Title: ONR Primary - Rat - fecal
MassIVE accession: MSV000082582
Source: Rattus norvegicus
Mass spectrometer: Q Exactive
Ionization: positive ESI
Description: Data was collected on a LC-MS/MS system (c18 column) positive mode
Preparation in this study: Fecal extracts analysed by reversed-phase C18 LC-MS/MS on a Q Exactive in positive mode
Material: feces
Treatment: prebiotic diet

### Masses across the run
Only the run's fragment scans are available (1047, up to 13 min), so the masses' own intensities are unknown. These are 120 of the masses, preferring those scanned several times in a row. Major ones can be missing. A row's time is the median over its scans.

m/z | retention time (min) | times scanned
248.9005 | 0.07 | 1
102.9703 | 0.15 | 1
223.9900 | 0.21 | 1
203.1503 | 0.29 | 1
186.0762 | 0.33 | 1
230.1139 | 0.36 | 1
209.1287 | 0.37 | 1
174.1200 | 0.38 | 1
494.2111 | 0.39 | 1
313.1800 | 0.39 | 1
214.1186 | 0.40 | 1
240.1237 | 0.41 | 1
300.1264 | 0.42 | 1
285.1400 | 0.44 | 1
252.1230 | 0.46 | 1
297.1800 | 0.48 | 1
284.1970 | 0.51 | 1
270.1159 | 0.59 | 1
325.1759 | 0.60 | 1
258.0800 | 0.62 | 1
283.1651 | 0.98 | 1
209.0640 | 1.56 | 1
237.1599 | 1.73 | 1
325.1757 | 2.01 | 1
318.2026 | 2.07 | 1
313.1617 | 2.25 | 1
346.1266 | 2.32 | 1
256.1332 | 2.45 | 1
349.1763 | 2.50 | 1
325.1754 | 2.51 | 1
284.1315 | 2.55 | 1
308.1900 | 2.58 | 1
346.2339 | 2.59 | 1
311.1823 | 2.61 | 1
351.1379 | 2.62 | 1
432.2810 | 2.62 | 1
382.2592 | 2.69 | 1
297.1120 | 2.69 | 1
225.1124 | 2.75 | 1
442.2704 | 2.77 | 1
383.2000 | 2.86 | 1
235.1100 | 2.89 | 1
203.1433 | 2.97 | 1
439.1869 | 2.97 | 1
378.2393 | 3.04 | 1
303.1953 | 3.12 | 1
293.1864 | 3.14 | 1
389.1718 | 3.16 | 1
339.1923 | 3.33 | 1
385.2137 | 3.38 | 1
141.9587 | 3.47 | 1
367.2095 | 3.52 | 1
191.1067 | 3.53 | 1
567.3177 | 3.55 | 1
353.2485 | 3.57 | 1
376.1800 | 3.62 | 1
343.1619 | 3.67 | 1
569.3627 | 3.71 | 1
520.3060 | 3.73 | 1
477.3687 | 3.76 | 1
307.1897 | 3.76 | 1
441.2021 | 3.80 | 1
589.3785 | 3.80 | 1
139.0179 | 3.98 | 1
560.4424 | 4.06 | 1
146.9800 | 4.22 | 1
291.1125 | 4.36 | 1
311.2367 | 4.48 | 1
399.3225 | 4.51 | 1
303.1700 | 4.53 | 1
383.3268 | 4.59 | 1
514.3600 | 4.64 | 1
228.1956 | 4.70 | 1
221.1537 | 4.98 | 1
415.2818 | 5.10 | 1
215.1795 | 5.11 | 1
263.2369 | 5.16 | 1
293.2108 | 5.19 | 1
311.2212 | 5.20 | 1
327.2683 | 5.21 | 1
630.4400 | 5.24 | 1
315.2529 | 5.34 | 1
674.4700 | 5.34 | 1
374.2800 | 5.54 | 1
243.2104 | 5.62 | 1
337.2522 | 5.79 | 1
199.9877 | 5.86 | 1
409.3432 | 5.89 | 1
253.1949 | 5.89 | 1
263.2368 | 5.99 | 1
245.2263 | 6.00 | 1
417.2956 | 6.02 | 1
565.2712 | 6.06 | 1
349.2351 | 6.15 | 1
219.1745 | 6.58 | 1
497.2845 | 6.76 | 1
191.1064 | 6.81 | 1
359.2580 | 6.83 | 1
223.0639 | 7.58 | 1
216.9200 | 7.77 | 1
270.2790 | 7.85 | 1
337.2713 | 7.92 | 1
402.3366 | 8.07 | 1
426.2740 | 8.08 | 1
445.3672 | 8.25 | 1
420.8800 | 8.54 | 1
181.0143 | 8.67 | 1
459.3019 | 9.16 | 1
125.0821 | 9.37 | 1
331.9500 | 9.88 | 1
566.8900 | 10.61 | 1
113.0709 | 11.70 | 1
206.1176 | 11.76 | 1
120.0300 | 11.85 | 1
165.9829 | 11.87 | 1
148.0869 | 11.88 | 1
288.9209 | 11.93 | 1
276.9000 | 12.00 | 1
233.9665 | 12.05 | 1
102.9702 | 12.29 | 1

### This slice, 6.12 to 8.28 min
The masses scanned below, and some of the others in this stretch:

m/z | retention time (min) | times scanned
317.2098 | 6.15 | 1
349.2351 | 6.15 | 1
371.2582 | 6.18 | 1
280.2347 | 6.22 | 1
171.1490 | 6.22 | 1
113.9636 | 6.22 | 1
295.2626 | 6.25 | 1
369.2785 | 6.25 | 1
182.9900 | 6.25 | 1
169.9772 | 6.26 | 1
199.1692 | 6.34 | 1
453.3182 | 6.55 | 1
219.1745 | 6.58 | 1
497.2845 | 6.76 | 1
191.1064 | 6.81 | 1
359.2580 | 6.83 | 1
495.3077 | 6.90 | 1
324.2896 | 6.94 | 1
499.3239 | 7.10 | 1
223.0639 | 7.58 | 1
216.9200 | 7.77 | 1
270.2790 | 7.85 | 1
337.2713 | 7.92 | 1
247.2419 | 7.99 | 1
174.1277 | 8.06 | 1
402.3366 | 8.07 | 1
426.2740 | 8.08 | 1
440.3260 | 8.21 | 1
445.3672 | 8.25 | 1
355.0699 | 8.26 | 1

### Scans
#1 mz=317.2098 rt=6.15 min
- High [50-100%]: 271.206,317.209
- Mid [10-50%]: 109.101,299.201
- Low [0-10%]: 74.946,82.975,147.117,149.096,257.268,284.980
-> Precursor loses H2O to 299.201. Formula candidates: C20H29O3+ 0.89. Under C20H29O3+: peaks explained: 299.201 C20H27O2+, 271.206 C19H27O+, 149.096 C10H13O+, 147.117 C11H15+, 109.101 C8H13+. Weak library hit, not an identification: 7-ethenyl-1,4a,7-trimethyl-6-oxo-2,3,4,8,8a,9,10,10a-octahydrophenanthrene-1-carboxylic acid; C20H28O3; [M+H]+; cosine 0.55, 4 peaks.

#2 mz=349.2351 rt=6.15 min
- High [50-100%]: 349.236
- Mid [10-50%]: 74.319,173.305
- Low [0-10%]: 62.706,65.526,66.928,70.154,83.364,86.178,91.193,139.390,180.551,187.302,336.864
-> Best ion formula, uncertain: C19H34NaO4+. Another ion of the same compound would help confirm this.

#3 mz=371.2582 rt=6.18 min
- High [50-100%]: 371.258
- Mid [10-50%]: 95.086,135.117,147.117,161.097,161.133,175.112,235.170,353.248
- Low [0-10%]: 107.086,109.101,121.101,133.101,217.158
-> [M+H]+ of C24H34O3, probably 3-oxochola-4,6-dien-24-oate, CC(CCC(=O)O)C1CCC2C3C=CC4=CC(=O)CCC4(C)C3CCC12C. Class: Steroids and steroid derivatives.
Annotated peaks:
  371.258 C24H35O3+ precursor
  353.248 C24H33O2+ (H2O lost)
  235.170 C15H23O2+ (C9H12O lost)
  217.158 C15H21O+ (C9H14O2 lost)
  175.112 C12H15O+ (C12H20O2 lost)
  161.133 C12H17+
  161.097 C11H13O+
  147.117 C11H15+
  135.117 C10H15+
  133.101 C10H13+
  121.101 C9H13+
  109.101 C8H13+
  107.086 C8H11+
  95.086 C7H11+
Ranked candidates for C24H34O3 [M+H]+:
  3-oxochola-4,6-dien-24-oate, CC(CCC(=O)O)C1CCC2C3C=CC4=CC(=O)CCC4(C)C3CCC12C: 79%
  something else: 21%

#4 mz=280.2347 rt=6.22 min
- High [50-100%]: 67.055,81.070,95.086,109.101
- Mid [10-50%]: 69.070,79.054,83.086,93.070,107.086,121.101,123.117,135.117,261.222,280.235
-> Ion formula C18H31O2+; adduct and structure open. The selected precursor is its M+1 isotope peak.

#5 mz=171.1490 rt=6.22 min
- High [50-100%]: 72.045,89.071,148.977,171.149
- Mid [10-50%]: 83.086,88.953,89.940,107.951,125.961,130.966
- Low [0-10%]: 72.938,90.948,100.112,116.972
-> Best ion formula, uncertain: C9H19N2O+.

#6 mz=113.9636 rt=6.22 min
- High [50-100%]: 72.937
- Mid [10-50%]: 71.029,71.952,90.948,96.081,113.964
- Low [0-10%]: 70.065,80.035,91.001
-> Reads as iron adduct ion (FeC2H4NO+).

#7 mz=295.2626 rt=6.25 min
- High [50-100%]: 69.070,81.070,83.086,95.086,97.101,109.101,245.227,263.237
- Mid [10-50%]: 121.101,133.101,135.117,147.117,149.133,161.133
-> Tentatively the lipid FA 18:1;O methyl ester (C19H36O3, [M+H-H2O]+).
Annotated peaks:
  263.237 C18H31O+ (CH4O lost)
  245.227 C18H29+
  161.133 C12H17+
  149.133 C11H17+ (C8H18O2 lost)
  147.117 C11H15+
  135.117 C10H15+ (C9H20O2 lost)
  133.101 C10H13+
  121.101 C9H13+ (C10H22O2 lost)
  109.101 C8H13+ (C11H22O2 lost)
  97.101 C7H13+ (C12H22O2 lost)
  95.086 C7H11+
  83.086 C6H11+
  81.070 C6H9+
  69.070 C5H9+

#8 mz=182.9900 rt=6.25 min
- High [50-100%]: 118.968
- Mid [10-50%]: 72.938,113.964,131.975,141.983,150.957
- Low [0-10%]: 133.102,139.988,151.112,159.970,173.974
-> Reads as inorganic or metal-containing ion.

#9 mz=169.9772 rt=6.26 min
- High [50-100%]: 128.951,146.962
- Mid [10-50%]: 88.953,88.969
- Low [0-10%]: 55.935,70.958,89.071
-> Reads as inorganic or metal-containing ion.

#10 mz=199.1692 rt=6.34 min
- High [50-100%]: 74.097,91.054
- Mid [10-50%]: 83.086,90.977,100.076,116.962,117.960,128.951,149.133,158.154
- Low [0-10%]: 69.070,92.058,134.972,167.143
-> C12H23O2+; most likely C12H22O2 as [M+H]+. No structure assigned. Much of the strong signal is not assigned to this ion.

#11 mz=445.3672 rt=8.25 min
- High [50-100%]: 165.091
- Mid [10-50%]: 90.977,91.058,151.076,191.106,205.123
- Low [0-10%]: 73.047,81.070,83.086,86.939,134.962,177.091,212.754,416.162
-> Ion formula C29H49O3+; adduct and structure open. Class: Prenol lipids.
Annotated peaks:
  205.123 C13H17O2+
  191.106 C12H15O2+
  177.091 C11H13O2+
  165.091 C10H13O2+
  151.076 C9H11O2+
  83.086 C6H11+
  81.070 C6H9+

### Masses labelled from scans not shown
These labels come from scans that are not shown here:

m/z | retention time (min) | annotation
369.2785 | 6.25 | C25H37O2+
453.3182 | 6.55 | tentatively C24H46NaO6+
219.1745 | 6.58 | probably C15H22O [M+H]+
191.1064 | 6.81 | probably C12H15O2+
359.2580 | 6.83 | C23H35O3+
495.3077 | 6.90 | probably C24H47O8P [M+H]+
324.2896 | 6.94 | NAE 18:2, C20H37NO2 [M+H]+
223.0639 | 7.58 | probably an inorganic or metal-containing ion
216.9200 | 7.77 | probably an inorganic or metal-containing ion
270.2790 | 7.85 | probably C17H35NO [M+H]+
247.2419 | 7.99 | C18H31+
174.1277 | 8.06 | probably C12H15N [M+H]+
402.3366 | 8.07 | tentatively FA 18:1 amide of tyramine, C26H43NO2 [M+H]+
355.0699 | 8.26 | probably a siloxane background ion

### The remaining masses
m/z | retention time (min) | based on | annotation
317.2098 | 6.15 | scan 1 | unknown
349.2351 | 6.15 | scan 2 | tentatively C19H34NaO4+
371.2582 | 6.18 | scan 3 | likely 3-oxochola-4,6-dien-24-oate, C24H34O3 [M+H]+
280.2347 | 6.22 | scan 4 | perhaps an isotope peak of C18H31O2+
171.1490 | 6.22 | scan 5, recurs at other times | tentatively C9H19N2O+ (perhaps background, or a peak's tail)
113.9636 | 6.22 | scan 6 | probably an iron adduct ion
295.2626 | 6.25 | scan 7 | tentatively FA 18:1;O methyl ester, C19H36O3 [M+H-H2O]+
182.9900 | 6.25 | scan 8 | probably an inorganic or metal-containing ion
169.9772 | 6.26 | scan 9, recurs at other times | probably an inorganic or metal-containing ion (perhaps background, or a peak's tail)
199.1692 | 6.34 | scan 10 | probably C12H22O2 [M+H]+ (the spectrum may be mixed)
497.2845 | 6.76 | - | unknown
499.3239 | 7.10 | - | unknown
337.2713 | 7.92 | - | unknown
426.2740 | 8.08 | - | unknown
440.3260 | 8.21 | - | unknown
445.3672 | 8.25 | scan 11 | C29H49O3+